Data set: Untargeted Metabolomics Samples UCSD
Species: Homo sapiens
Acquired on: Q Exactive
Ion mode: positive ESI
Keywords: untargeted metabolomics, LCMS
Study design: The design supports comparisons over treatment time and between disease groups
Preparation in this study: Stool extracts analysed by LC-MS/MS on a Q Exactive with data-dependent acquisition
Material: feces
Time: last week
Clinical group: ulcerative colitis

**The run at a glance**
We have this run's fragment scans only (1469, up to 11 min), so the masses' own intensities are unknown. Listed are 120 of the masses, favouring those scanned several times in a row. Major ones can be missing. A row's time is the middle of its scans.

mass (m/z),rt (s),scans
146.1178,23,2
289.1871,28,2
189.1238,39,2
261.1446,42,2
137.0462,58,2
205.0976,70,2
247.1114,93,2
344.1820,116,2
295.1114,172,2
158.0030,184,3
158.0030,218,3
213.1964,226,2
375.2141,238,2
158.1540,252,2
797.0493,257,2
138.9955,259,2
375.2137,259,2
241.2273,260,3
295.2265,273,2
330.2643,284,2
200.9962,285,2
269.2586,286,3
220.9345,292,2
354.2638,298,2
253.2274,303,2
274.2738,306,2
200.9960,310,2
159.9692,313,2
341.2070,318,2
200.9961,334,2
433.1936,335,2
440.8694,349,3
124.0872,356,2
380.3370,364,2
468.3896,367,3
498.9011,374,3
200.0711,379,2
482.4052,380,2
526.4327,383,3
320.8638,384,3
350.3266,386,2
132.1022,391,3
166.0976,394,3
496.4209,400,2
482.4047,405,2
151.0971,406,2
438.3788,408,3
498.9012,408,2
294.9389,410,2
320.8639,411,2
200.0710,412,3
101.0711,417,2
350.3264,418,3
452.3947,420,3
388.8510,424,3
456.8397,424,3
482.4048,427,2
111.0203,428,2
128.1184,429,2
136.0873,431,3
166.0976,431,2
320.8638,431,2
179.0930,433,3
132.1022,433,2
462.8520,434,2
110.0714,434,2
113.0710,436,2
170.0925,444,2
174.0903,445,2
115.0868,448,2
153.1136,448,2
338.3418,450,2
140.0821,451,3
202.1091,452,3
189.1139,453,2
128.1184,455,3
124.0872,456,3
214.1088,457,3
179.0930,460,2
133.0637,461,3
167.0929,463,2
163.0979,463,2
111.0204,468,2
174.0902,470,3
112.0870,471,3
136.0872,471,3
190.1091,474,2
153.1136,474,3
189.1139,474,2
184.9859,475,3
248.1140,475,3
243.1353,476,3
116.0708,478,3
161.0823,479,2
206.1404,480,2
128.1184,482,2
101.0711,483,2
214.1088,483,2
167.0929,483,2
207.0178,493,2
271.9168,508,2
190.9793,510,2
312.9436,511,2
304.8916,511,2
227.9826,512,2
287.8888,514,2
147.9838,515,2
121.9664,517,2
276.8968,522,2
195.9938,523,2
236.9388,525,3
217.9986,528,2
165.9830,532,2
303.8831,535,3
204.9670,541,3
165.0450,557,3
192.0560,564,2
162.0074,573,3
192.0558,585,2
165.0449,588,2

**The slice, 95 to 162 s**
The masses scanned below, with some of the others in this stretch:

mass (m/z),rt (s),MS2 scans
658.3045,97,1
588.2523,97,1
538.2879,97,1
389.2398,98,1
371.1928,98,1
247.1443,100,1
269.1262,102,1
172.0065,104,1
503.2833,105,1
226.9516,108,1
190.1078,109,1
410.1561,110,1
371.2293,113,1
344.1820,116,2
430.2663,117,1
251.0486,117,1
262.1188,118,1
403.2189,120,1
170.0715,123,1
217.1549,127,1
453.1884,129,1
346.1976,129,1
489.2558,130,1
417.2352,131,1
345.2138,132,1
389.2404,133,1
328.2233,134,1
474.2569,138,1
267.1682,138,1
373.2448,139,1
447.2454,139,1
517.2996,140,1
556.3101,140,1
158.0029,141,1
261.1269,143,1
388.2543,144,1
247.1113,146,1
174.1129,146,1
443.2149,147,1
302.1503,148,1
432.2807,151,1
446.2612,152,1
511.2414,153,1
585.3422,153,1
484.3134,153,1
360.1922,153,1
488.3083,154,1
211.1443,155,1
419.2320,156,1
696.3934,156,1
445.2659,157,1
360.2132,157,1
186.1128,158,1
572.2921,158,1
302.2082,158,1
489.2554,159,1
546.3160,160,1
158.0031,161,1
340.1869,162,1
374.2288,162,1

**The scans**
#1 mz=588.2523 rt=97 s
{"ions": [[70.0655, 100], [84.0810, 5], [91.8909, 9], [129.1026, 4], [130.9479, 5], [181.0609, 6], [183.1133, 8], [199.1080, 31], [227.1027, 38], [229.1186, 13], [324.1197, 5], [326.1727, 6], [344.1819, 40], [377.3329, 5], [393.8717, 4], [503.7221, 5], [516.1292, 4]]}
C24H38N5O12+; most likely C24H37N5O12 as [M+H]+. No structure assigned. (p = 0.98).
Fragment ions: m/z 344.1819 C15H26N3O6+; m/z 324.1197 C14H18N3O6+; m/z 229.1186 C10H17N2O4+; m/z 227.1027 C10H15N2O4+; m/z 199.1080 C9H15N2O3+; m/z 183.1133 C9H15N2O2+; m/z 181.0609 C8H9N2O3+; m/z 129.1026 C6H13N2O+; m/z 84.0810 C5H10N+; m/z 70.0655 C4H8N+
Possible structures for C24H37N5O12 [M+H]+ (probability): CC(C)C(NC(=O)C(CCC(=O)O)NC(=O)C1CCCN1C(=O)C(CC(=O)O)NC(=O)C(N)CCC(=O)O)C(=O)O (in silico) 0.17; other 0.83

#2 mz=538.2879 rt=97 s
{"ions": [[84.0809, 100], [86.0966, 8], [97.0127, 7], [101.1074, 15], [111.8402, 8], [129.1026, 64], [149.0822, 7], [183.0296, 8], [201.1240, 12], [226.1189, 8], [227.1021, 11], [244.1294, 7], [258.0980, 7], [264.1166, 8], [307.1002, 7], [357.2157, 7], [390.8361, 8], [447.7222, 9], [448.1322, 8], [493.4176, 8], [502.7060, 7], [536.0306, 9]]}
C25H40N5O8+; most likely C25H39N5O8 as [M+H]+. No structure assigned. (p = 0.92).
Fragment ions: m/z 244.1294 C10H18N3O4+; m/z 227.1021 C10H15N2O4+; m/z 226.1189 C10H16N3O3+; m/z 201.1240 C9H17N2O3+; m/z 149.0822 C7H9N4+; m/z 129.1026 C6H13N2O+; m/z 101.1074 C5H13N2+; m/z 86.0966 C5H12N+; m/z 84.0809 C5H10N+
Possible structures for C25H39N5O8 [M+H]+ (probability): CC(C)CC(NC(=O)C(CC(=O)O)NC(=O)C(N)CCCCN)C(=O)NC(Cc1ccc(O)cc1)C(=O)O (in silico) 0.17; CCC(C)C(NC(=O)C(CC(=O)O)NC(=O)C(N)CCCCN)C(=O)NC(Cc1ccc(O)cc1)C(=O)O (in silico) 0.04; other 0.79

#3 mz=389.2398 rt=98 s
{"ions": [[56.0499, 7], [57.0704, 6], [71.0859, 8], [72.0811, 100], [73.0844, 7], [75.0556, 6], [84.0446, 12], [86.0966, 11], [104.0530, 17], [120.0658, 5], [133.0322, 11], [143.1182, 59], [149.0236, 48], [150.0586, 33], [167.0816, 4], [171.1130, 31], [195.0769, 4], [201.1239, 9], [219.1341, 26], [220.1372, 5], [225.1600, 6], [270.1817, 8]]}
C17H33N4O6+; most likely C17H32N4O6 as [M+H]+. No structure assigned. (p = 0.99).
Fragment ions: m/z 270.1817 C13H24N3O3+ (C4H9NO3 lost); m/z 225.1600 C12H21N2O2+ (C5H12N2O4 lost); m/z 219.1341 C9H19N2O4+ (C8H14N2O2 lost); m/z 201.1239 C9H17N2O3+ (C8H16N2O3 lost); m/z 195.0769 C9H11N2O3+; m/z 171.1130 C8H15N2O2+; m/z 167.0816 C8H11N2O2+; m/z 149.0236 C8H5O3+; m/z 143.1182 C7H15N2O+; m/z 120.0658 C4H10NO3+; m/z 86.0966 C5H12N+; m/z 84.0446 C4H6NO+; m/z 75.0556 C2H7N2O+; m/z 72.0811 C4H10N+; m/z 71.0859 C5H11+; m/z 57.0704 C4H9+; m/z 56.0499 C3H6N+

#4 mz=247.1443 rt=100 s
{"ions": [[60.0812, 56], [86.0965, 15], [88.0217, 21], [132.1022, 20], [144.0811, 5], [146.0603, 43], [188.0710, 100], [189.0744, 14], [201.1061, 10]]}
Tentative: Hypaphorine (C14H18N2O2, [M+H]+), C[N+](C)(C)C(Cc1c[nH]c2ccccc12)C(=O)[O-], or a close isomer.
Fragment ions: m/z 188.0710 C11H10NO2+ (C3H9N lost); m/z 146.0603 C9H8NO+ (C5H11NO lost); m/z 144.0811 C10H10N+ (C4H9NO2 lost); m/z 60.0812 C3H10N+ (C11H9NO2 lost)

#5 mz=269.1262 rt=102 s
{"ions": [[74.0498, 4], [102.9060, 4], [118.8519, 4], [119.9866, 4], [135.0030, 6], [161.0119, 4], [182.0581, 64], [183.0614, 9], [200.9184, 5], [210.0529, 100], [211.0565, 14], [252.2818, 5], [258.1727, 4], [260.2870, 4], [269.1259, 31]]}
Appears at about the same time as scan 4, and the two masses fit one molecule, C14H18N2O2, as [M+H]+ there and [M+Na]+ here. So this ion is probably C14H18N2NaO2+.
Fragment ions: m/z 269.1259 precursor; m/z 210.0529 C11H9NNaO2+ (C3H9N lost); m/z 182.0581 C10H9NNaO+ (C4H9NO lost)

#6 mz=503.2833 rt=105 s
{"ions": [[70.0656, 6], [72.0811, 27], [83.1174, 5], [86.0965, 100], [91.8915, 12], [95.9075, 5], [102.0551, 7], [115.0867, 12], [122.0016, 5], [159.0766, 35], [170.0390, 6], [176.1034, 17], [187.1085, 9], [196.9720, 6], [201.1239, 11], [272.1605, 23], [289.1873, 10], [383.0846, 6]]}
C21H39N6O8+; most likely C21H38N6O8 as [M+H]+. No structure assigned. (p = 0.97). Class: Polypeptides.
Fragment ions: m/z 289.1873 C12H25N4O4+; m/z 272.1605 C12H22N3O4+; m/z 201.1239 C9H17N2O3+; m/z 187.1085 C8H15N2O3+; m/z 176.1034 C6H14N3O3+; m/z 159.0766 C6H11N2O3+; m/z 115.0867 C5H11N2O+; m/z 102.0551 C4H8NO2+; m/z 86.0965 C5H12N+; m/z 72.0811 C4H10N+; m/z 70.0656 C4H8N+

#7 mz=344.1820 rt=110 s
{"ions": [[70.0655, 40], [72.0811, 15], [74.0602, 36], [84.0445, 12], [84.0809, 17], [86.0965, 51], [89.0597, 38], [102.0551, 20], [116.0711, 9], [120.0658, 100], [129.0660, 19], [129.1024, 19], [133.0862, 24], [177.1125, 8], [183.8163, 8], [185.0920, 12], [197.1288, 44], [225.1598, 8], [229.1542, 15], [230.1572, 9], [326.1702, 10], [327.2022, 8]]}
The ion is C15H26N3O6+. (p = 1.00).
Fragment ions: m/z 326.1702 C15H24N3O5+ (H2O lost); m/z 229.1542 C11H21N2O3+ (C4H5NO3 lost); m/z 225.1598 C12H21N2O2+ (C3H5NO4 lost); m/z 197.1288 C10H17N2O2+ (C5H9NO4 lost); m/z 185.0920 C8H13N2O3+ (C7H13NO3 lost); m/z 177.1125 C8H17O4+ (C7H9N3O2 lost); m/z 133.0862 C6H13O3+; m/z 129.1024 C6H13N2O+; m/z 129.0660 C5H9N2O2+; m/z 120.0658 C4H10NO3+; m/z 116.0711 C5H10NO2+; m/z 102.0551 C4H8NO2+; m/z 89.0597 C4H9O2+; m/z 86.0965 C5H12N+; m/z 84.0809 C5H10N+; m/z 84.0445 C4H6NO+; m/z 74.0602 C3H8NO+; m/z 72.0811 C4H10N+; m/z 70.0655 C4H8N+

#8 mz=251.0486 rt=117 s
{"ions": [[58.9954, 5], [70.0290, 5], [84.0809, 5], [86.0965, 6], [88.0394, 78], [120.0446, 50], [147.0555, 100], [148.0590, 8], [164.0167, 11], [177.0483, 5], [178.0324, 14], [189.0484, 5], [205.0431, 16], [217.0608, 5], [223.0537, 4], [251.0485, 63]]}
C11H11N2O3S+; most likely C11H10N2O3S as [M+H]+. No structure assigned. (p = 0.97).
Fragment ions: m/z 251.0485 precursor; m/z 223.0537 C10H11N2O2S+ (CO lost); m/z 217.0608 C11H9N2O3+ (H2S lost); m/z 205.0431 C10H9N2OS+ (CH2O2 lost); m/z 189.0484 C10H9N2S+ (CH2O3 lost); m/z 178.0324 C9H8NOS+ (C2H3NO2 lost); m/z 177.0483 C9H9N2S+ (C2H2O3 lost); m/z 164.0167 C8H6NOS+ (C3H5NO2 lost); m/z 147.0555 C8H7N2O+ (C3H4O2S lost); m/z 120.0446 C7H6NO+ (C4H5NO2S lost); m/z 88.0394 C3H6NO2+ (C8H5NOS lost); m/z 70.0290 C3H4NO+ (C8H7NO2S lost); m/z 58.9954 C2H3S+ (C9H8N2O3 lost)
Possible structures for C11H10N2O3S [M+H]+ (probability): O=C(O)C1CSC2(N1)C(=O)Nc1ccccc12 0.26; O=C(O)C1CSC2Nc3ccccc3C(=O)N21 (in silico) 0.09; other 0.65

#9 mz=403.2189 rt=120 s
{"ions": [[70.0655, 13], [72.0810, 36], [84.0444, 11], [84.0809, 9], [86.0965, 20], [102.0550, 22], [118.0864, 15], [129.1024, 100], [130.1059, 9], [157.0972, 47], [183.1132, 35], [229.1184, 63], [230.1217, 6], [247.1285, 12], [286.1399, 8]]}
C17H31N4O7+; most likely C17H30N4O7 as [M+H]+. No structure assigned. (p = 0.99). Class: Polypeptides.
Fragment ions: m/z 286.1399 C12H20N3O5+ (C5H11NO2 lost); m/z 247.1285 C10H19N2O5+ (C7H12N2O2 lost); m/z 229.1184 C10H17N2O4+ (C7H14N2O3 lost); m/z 183.1132 C9H15N2O2+; m/z 157.0972 C7H13N2O2+; m/z 129.1024 C6H13N2O+; m/z 118.0864 C5H12NO2+; m/z 102.0550 C4H8NO2+; m/z 86.0965 C5H12N+; m/z 84.0809 C5H10N+; m/z 84.0444 C4H6NO+; m/z 72.0810 C4H10N+; m/z 70.0655 C4H8N+
Possible structures for C17H30N4O7 [M+H]+ (probability): CC(C)C(NC(=O)C(CCC(=O)O)NC(=O)C(NC(=O)CN)C(C)C)C(=O)O (in silico) 0.17; other 0.83

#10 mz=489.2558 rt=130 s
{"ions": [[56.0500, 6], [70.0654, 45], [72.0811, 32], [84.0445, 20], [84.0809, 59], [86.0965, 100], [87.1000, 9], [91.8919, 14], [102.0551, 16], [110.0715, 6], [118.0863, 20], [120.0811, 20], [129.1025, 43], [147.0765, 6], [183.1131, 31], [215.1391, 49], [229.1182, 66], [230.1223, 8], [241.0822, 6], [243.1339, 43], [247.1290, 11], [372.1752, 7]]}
C21H37N4O9+; most likely C21H36N4O9 as [M+H]+. No structure assigned. (p = 0.88).
Fragment ions: m/z 247.1290 C10H19N2O5+; m/z 243.1339 C11H19N2O4+; m/z 241.0822 C10H13N2O5+; m/z 229.1182 C10H17N2O4+; m/z 215.1391 C10H19N2O3+; m/z 183.1131 C9H15N2O2+; m/z 147.0765 C5H11N2O3+; m/z 129.1025 C6H13N2O+; m/z 120.0811 C8H10N+; m/z 118.0863 C5H12NO2+; m/z 110.0715 C5H8N3+; m/z 102.0551 C4H8NO2+; m/z 86.0965 C5H12N+; m/z 84.0809 C5H10N+; m/z 84.0445 C4H6NO+; m/z 72.0811 C4H10N+; m/z 70.0654 C4H8N+; m/z 56.0500 C3H6N+

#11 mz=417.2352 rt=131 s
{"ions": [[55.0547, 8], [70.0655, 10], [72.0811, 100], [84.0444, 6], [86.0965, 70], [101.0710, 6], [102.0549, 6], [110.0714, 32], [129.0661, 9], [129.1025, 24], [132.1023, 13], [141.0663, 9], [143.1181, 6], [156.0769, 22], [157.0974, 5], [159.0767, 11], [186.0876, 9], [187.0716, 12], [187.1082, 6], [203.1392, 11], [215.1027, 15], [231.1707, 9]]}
C18H33N4O7+; most likely C18H32N4O7 as [M+H]+. No structure assigned. (p = 0.96).
Fragment ions: m/z 231.1707 C11H23N2O3+ (C7H10N2O4 lost); m/z 215.1027 C9H15N2O4+; m/z 203.1392 C9H19N2O3+; m/z 187.1082 C8H15N2O3+; m/z 187.0716 C7H11N2O4+; m/z 186.0876 C7H12N3O3+; m/z 159.0767 C6H11N2O3+; m/z 157.0974 C7H13N2O2+; m/z 156.0769 C6H10N3O2+; m/z 143.1181 C7H15N2O+; m/z 141.0663 C6H9N2O2+; m/z 132.1023 C6H14NO2+; m/z 129.1025 C6H13N2O+; m/z 129.0661 C5H9N2O2+; m/z 110.0714 C5H8N3+; m/z 102.0549 C4H8NO2+; m/z 101.0710 C4H9N2O+; m/z 86.0965 C5H12N+; m/z 84.0444 C4H6NO+; m/z 72.0811 C4H10N+; m/z 70.0655 C4H8N+; m/z 55.0547 C4H7+

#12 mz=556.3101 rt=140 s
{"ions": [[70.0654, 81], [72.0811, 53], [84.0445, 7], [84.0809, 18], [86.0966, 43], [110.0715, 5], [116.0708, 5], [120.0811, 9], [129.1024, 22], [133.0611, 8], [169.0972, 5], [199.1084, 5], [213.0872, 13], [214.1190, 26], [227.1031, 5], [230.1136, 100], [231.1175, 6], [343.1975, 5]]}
C24H42N7O8+; most likely C24H41N7O8 as [M+H]+. No structure assigned. (p = 0.97). Class: Polypeptides.
Fragment ions: m/z 343.1975 C15H27N4O5+; m/z 230.1136 C9H16N3O4+; m/z 227.1031 C10H15N2O4+; m/z 214.1190 C9H16N3O3+; m/z 213.0872 C9H13N2O4+; m/z 199.1084 C9H15N2O3+; m/z 169.0972 C8H13N2O2+; m/z 133.0611 C4H9N2O3+; m/z 129.1024 C6H13N2O+; m/z 120.0811 C8H10N+; m/z 116.0708 C5H10NO2+; m/z 110.0715 C5H8N3+; m/z 86.0966 C5H12N+; m/z 84.0809 C5H10N+; m/z 84.0445 C4H6NO+; m/z 72.0811 C4H10N+; m/z 70.0654 C4H8N+

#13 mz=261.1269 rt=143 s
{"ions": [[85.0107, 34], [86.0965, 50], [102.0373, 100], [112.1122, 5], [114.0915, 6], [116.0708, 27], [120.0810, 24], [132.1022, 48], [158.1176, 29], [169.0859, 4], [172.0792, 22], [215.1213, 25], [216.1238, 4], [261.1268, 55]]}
C11H21N2O3S+; most likely C11H20N2O3S as [M+H]+. No structure assigned. (p = 0.96).
Fragment ions: m/z 261.1268 precursor; m/z 215.1213 C10H19N2OS+ (CH2O2 lost); m/z 172.0792 C8H14NOS+ (C3H7NO2 lost); m/z 169.0859 C9H13O3+ (C2H8N2S lost); m/z 158.1176 C8H16NO2+ (C3H5NOS lost); m/z 132.1022 C6H14NO2+ (C5H7NOS lost); m/z 120.0810 C8H10N+; m/z 116.0708 C5H10NO2+ (C6H11NOS lost); m/z 114.0915 C6H12NO+ (C5H9NO2S lost); m/z 112.1122 C7H14N+ (C4H7NO3S lost); m/z 102.0373 C4H8NS+ (C7H13NO3 lost); m/z 86.0965 C5H12N+ (C6H9NO3S lost); m/z 85.0107 C4H5S+ (C7H16N2O3 lost)

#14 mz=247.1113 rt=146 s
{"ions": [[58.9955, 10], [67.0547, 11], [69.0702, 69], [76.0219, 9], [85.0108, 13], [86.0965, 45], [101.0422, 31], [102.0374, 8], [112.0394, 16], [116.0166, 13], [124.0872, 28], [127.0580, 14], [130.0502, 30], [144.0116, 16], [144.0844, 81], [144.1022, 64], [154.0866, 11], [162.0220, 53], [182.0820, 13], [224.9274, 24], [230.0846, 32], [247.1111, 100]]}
C10H19N2O3S+; most likely C10H18N2O3S as [M+H]+. No structure assigned. (p = 0.96).
Fragment ions: m/z 247.1111 precursor; m/z 230.0846 C10H16NO3S+ (NH3 lost); m/z 182.0820 C9H12NO3+; m/z 162.0220 C5H8NO3S+ (C5H11N lost); m/z 154.0866 C8H12NO2+ (C2H7NOS lost); m/z 144.1022 C7H14NO2+ (C3H5NOS lost); m/z 144.0844 C7H14NS+ (C3H5NO3 lost); m/z 144.0116 C5H6NO2S+ (C5H13NO lost); m/z 130.0502 C5H8NO3+ (C5H11NS lost); m/z 127.0580 C7H11S+ (C3H8N2O3 lost); m/z 116.0166 C4H6NOS+ (C6H13NO2 lost); m/z 112.0394 C5H6NO2+ (C5H13NOS lost); m/z 102.0374 C4H8NS+ (C6H11NO3 lost); m/z 101.0422 C5H9S+ (C5H10N2O3 lost); m/z 86.0965 C5H12N+ (C5H7NO3S lost); m/z 85.0108 C4H5S+ (C6H14N2O3 lost); m/z 76.0219 C2H6NS+ (C8H13NO3 lost); m/z 69.0702 C5H9+ (C5H10N2O3S lost); m/z 67.0547 C5H7+ (C5H12N2O3S lost); m/z 58.9955 C2H3S+ (C8H16N2O3 lost)
Possible structures for C10H18N2O3S [M+H]+ (probability): CC(C)CC1NC(C(=O)NCC(=O)O)CS1 0.41; CCCCC1NC(C(=O)NCC(=O)O)CS1 (in silico) 0.03; other 0.56

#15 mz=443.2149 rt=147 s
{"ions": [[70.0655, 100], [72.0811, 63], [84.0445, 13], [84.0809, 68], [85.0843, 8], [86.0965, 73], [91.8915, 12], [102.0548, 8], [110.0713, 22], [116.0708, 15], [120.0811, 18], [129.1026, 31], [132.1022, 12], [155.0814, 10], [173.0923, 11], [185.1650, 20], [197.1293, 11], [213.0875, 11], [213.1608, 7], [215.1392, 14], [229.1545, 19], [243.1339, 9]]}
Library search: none. No formula scored well. Fragments with one fitting formula: 173.0923 C7H13N2O3+, 155.0814 C7H11N2O2+, 132.1022 C6H14NO2+, 129.1026 C6H13N2O+, 120.0811 C8H10N+, 116.0708 C5H10NO2+, 110.0713 C5H8N3+, 102.0548 C4H8NO2+, 86.0965 C5H12N+, 84.0809 C5H10N+, 84.0445 C4H6NO+, 72.0811 C4H10N+, 70.0655 C4H8N+.

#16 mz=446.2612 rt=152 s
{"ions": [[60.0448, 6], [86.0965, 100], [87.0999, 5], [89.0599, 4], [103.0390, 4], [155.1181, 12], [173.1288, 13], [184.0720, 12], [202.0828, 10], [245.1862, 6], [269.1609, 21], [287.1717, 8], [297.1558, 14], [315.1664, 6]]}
C19H36N5O7+; most likely C19H35N5O7 as [M+H]+. No structure assigned. (p = 0.91).
Fragment ions: m/z 315.1664 C13H23N4O5+ (C6H13NO2 lost); m/z 297.1558 C13H21N4O4+ (C6H15NO3 lost); m/z 287.1717 C12H23N4O4+ (C7H13NO3 lost); m/z 245.1862 C12H25N2O3+; m/z 202.0828 C7H12N3O4+; m/z 173.1288 C8H17N2O2+; m/z 155.1181 C8H15N2O+; m/z 103.0390 C4H7O3+; m/z 89.0599 C4H9O2+; m/z 86.0965 C5H12N+; m/z 60.0448 C2H6NO+

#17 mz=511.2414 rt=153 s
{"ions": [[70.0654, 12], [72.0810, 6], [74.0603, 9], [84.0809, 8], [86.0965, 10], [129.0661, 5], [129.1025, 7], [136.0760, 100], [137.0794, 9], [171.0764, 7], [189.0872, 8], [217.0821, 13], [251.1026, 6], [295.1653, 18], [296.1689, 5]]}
C23H35N4O9+; most likely C23H34N4O9 as [M+H]+. No structure assigned. (p = 0.94). Class: Polypeptides.
Fragment ions: m/z 295.1653 C15H23N2O4+; m/z 251.1026 C12H15N2O4+; m/z 217.0821 C8H13N2O5+; m/z 189.0872 C7H13N2O4+; m/z 171.0764 C7H11N2O3+; m/z 136.0760 C8H10NO+; m/z 129.1025 C6H13N2O+; m/z 129.0661 C5H9N2O2+; m/z 86.0965 C5H12N+; m/z 84.0809 C5H10N+; m/z 74.0603 C3H8NO+; m/z 72.0810 C4H10N+; m/z 70.0654 C4H8N+
Possible structures for C23H34N4O9 [M+H]+ (probability): CC(C)CC(NC(=O)C(Cc1ccc(O)cc1)NC(=O)C(CC(=O)O)NC(=O)C(N)C(C)O)C(=O)O (in silico) 0.06; CCC(C)C(NC(=O)C(Cc1ccc(O)cc1)NC(=O)C(CC(=O)O)NC(=O)C(N)C(C)O)C(=O)O (in silico) 0.06; other 0.88

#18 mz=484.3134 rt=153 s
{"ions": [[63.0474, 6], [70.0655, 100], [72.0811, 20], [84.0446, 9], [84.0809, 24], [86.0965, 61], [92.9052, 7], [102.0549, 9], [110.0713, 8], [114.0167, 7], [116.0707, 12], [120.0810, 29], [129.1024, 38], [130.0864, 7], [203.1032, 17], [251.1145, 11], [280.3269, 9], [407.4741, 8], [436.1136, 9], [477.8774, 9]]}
C23H42N5O6+; most likely C23H41N5O6 as [M+H]+. No structure assigned. (p = 0.81).
Fragment ions: m/z 251.1145 C11H15N4O3+; m/z 203.1032 C8H15N2O4+; m/z 130.0864 C6H12NO2+; m/z 129.1024 C6H13N2O+; m/z 120.0810 C8H10N+; m/z 116.0707 C5H10NO2+; m/z 110.0713 C5H8N3+; m/z 102.0549 C4H8NO2+; m/z 86.0965 C5H12N+; m/z 84.0809 C5H10N+; m/z 84.0446 C4H6NO+; m/z 72.0811 C4H10N+; m/z 70.0655 C4H8N+

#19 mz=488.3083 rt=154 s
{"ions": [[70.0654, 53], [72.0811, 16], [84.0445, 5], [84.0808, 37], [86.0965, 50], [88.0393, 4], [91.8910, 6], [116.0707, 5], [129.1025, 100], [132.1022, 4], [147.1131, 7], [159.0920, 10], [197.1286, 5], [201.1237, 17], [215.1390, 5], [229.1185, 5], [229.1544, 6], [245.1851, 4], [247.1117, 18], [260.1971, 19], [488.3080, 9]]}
C22H42N5O7+; most likely C22H41N5O7 as [M+H]+. No structure assigned. (p = 0.96).
Fragment ions: m/z 488.3080 precursor; m/z 260.1971 C12H26N3O3+; m/z 247.1117 C18H15O+; m/z 229.1544 C11H21N2O3+; m/z 229.1185 C10H17N2O4+; m/z 215.1390 C10H19N2O3+; m/z 201.1237 C9H17N2O3+; m/z 197.1286 C10H17N2O2+; m/z 159.0920 C10H11N2+; m/z 147.1131 C6H15N2O2+; m/z 132.1022 C6H14NO2+; m/z 129.1025 C6H13N2O+; m/z 116.0707 C5H10NO2+; m/z 88.0393 C3H6NO2+; m/z 86.0965 C5H12N+; m/z 84.0808 C5H10N+; m/z 84.0445 C4H6NO+; m/z 72.0811 C4H10N+; m/z 70.0654 C4H8N+

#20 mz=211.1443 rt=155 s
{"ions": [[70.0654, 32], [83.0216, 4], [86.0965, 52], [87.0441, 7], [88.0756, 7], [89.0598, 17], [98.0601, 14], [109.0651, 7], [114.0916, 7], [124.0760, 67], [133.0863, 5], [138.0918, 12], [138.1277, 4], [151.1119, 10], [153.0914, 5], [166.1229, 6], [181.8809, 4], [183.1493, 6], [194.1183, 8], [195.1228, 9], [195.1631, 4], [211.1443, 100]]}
The ion is C11H19N2O2+. (p = 1.00). Class: Carboxylic acids and derivatives.
Fragment ions: m/z 211.1443 precursor; m/z 194.1183 C11H16NO2+ (NH3 lost); m/z 183.1493 C10H19N2O+ (CO lost); m/z 166.1229 C10H16NO+ (CH3NO lost); m/z 153.0914 C9H13O2+ (C2H6N2 lost); m/z 151.1119 C10H15O+ (CH4N2O lost); m/z 138.1277 C9H16N+ (C2H3NO2 lost); m/z 138.0918 C8H12NO+ (C3H7NO lost); m/z 124.0760 C7H10NO+ (C4H9NO lost); m/z 114.0916 C6H12NO+ (C5H7NO lost); m/z 109.0651 C7H9O+ (C4H10N2O lost); m/z 98.0601 C5H8NO+ (C6H11NO lost); m/z 88.0756 C4H10NO+ (C7H9NO lost); m/z 87.0441 C4H7O2+ (C7H12N2 lost); m/z 86.0965 C5H12N+ (C6H7NO2 lost); m/z 70.0654 C4H8N+ (C7H11NO2 lost)

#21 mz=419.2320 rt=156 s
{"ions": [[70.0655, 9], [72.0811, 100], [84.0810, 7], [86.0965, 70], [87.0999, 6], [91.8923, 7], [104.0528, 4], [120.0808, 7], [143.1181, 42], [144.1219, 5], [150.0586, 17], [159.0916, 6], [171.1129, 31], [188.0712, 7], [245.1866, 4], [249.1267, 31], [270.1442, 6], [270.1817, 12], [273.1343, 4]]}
C18H35N4O5S+; most likely C18H34N4O5S as [M+H]+. No structure assigned. (p = 0.95).
Fragment ions: m/z 270.1817 C13H24N3O3+ (C5H11NO2S lost); m/z 270.1442 C12H20N3O4+ (C6H15NOS lost); m/z 249.1267 C10H21N2O3S+ (C8H14N2O2 lost); m/z 245.1866 C12H25N2O3+ (C6H10N2O2S lost); m/z 188.0712 C11H10NO2+; m/z 171.1129 C8H15N2O2+; m/z 159.0916 C10H11N2+; m/z 150.0586 C5H12NO2S+; m/z 143.1181 C7H15N2O+; m/z 120.0808 C8H10N+; m/z 104.0528 C4H10NS+; m/z 86.0965 C5H12N+; m/z 84.0810 C5H10N+; m/z 72.0811 C4H10N+; m/z 70.0655 C4H8N+
Possible structures for C18H34N4O5S [M+H]+ (probability): CCC(C)C(NC(=O)CN)C(=O)NC(C(=O)NC(CCSC)C(=O)O)C(C)C (in silico) 0.19; other 0.81

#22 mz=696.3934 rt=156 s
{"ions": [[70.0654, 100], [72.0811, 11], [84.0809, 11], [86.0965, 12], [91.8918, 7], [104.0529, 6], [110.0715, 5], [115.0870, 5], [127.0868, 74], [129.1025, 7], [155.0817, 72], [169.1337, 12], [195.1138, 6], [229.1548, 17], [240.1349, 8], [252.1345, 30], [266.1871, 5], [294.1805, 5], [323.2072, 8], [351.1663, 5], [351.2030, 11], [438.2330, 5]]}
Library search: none. No formula scored well. Fragments with one fitting formula: 169.1337 C9H17N2O+, 155.0817 C7H11N2O2+, 129.1025 C6H13N2O+, 127.0868 C6H11N2O+, 115.0870 C5H11N2O+, 86.0965 C5H12N+, 84.0809 C5H10N+, 72.0811 C4H10N+, 70.0654 C4H8N+.

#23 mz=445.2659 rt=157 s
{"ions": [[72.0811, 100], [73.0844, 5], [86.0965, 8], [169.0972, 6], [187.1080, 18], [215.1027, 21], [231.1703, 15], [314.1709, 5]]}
C20H37N4O7+; most likely C20H36N4O7 as [M+H]+. No structure assigned. (p = 1.00).
Fragment ions: m/z 314.1709 C14H24N3O5+ (C6H13NO2 lost); m/z 231.1703 C11H23N2O3+; m/z 215.1027 C9H15N2O4+; m/z 187.1080 C8H15N2O3+; m/z 169.0972 C8H13N2O2+; m/z 86.0965 C5H12N+; m/z 72.0811 C4H10N+

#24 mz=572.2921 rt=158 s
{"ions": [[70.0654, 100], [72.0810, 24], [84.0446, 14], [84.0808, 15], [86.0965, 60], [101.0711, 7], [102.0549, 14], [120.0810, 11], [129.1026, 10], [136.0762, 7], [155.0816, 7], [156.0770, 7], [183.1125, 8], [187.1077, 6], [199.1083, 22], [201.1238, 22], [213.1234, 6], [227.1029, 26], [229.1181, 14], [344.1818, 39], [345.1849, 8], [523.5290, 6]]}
C25H42N5O10+; most likely C25H41N5O10 as [M+H]+. No structure assigned. (p = 0.97). Class: Polypeptides.
Fragment ions: m/z 344.1818 C15H26N3O6+; m/z 229.1181 C10H17N2O4+; m/z 227.1029 C10H15N2O4+; m/z 213.1234 C10H17N2O3+; m/z 201.1238 C9H17N2O3+; m/z 199.1083 C9H15N2O3+; m/z 187.1077 C8H15N2O3+; m/z 183.1125 C9H15N2O2+; m/z 156.0770 C6H10N3O2+; m/z 155.0816 C7H11N2O2+; m/z 136.0762 C8H10NO+; m/z 129.1026 C6H13N2O+; m/z 120.0810 C8H10N+; m/z 102.0549 C4H8NO2+; m/z 101.0711 C4H9N2O+; m/z 86.0965 C5H12N+; m/z 84.0808 C5H10N+; m/z 84.0446 C4H6NO+; m/z 72.0810 C4H10N+; m/z 70.0654 C4H8N+

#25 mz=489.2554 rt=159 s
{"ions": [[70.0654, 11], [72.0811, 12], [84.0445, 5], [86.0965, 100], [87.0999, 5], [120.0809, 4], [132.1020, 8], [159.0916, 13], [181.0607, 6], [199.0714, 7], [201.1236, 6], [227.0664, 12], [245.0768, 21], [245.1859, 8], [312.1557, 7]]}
C21H37N4O9+; most likely C21H36N4O9 as [M+H]+. No structure assigned. (p = 0.95).
Fragment ions: m/z 312.1557 C14H22N3O5+ (C7H15NO4 lost); m/z 245.1859 C12H25N2O3+; m/z 245.0768 C9H13N2O6+; m/z 227.0664 C9H11N2O5+; m/z 201.1236 C9H17N2O3+; m/z 199.0714 C8H11N2O4+; m/z 181.0607 C8H9N2O3+; m/z 159.0916 C10H11N2+; m/z 132.1020 C6H14NO2+; m/z 120.0809 C8H10N+; m/z 86.0965 C5H12N+; m/z 84.0445 C4H6NO+; m/z 72.0811 C4H10N+; m/z 70.0654 C4H8N+

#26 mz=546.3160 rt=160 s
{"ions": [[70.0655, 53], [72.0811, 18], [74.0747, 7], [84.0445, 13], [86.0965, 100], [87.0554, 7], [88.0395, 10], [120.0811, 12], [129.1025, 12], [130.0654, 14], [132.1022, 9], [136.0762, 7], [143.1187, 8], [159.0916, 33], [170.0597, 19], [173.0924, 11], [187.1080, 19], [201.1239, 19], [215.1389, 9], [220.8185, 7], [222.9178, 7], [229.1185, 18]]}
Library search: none. No formula scored well. Fragments with one fitting formula: 173.0924 C7H13N2O3+, 159.0916 C10H11N2+, 143.1187 C7H15N2O+, 136.0762 C8H10NO+, 132.1022 C6H14NO2+, 130.0654 C9H8N+, 129.1025 C6H13N2O+, 120.0811 C8H10N+, 88.0395 C3H6NO2+, 87.0554 C3H7N2O+, 86.0965 C5H12N+, 84.0445 C4H6NO+, 72.0811 C4H10N+, 70.0655 C4H8N+.

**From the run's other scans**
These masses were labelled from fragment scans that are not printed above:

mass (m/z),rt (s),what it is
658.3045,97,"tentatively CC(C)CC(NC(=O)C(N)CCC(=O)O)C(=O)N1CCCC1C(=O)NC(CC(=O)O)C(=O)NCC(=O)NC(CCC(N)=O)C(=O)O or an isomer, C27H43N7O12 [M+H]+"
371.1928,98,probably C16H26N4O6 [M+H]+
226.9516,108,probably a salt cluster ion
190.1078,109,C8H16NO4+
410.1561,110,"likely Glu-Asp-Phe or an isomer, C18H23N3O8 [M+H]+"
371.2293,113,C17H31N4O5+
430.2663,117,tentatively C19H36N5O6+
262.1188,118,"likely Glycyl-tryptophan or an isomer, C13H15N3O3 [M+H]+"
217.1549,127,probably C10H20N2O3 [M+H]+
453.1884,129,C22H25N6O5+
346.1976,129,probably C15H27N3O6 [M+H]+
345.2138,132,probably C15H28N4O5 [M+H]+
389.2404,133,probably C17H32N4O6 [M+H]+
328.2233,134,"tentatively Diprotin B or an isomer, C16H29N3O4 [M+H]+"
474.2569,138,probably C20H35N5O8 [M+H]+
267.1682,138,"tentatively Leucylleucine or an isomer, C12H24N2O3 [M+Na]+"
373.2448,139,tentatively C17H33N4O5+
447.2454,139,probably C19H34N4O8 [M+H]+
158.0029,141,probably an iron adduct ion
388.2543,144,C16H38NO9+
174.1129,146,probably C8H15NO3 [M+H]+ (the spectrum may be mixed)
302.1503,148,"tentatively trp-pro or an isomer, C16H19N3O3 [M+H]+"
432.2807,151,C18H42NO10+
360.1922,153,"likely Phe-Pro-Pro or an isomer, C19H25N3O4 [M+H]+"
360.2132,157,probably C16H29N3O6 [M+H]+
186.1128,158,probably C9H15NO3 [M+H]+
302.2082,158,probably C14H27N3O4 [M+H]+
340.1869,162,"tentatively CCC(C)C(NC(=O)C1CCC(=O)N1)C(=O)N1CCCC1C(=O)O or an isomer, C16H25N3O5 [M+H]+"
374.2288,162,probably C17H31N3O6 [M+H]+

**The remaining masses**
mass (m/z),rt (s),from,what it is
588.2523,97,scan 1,probably C24H37N5O12 [M+H]+
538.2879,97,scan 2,probably C25H39N5O8 [M+H]+
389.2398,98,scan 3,probably C17H32N4O6 [M+H]+
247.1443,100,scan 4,"tentatively Hypaphorine or an isomer, C14H18N2O2 [M+H]+"
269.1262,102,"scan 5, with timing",probably [M+Na]+ of the molecule that gives 247.1443 (tentatively Hypaphorine or an isomer)
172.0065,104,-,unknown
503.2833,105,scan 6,probably C21H38N6O8 [M+H]+
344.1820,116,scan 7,C15H26N3O6+
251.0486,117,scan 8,probably C11H10N2O3S [M+H]+
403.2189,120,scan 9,probably C17H30N4O7 [M+H]+
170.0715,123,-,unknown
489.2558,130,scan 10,probably C21H36N4O9 [M+H]+
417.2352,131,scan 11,probably C18H32N4O7 [M+H]+
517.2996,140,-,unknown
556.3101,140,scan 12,probably C24H41N7O8 [M+H]+
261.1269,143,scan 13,probably C11H20N2O3S [M+H]+
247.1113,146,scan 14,probably C10H18N2O3S [M+H]+
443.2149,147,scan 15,unknown
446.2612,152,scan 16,probably C19H35N5O7 [M+H]+
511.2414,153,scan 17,probably C23H34N4O9 [M+H]+
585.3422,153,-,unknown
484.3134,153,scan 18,probably C23H41N5O6 [M+H]+
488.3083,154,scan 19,probably C22H41N5O7 [M+H]+
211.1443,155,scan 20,C11H19N2O2+
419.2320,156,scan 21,probably C18H34N4O5S [M+H]+
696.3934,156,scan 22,unknown
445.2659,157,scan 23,probably C20H36N4O7 [M+H]+
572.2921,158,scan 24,probably C25H41N5O10 [M+H]+
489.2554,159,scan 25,probably C21H36N4O9 [M+H]+
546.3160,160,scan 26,unknown
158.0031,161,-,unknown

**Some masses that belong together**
- At 100 s, 2 masses probably come from one molecule, tentatively Hypaphorine or an isomer (C14H18N2O2): 247.1443 [M+H]+ and 269.1262 [M+Na]+.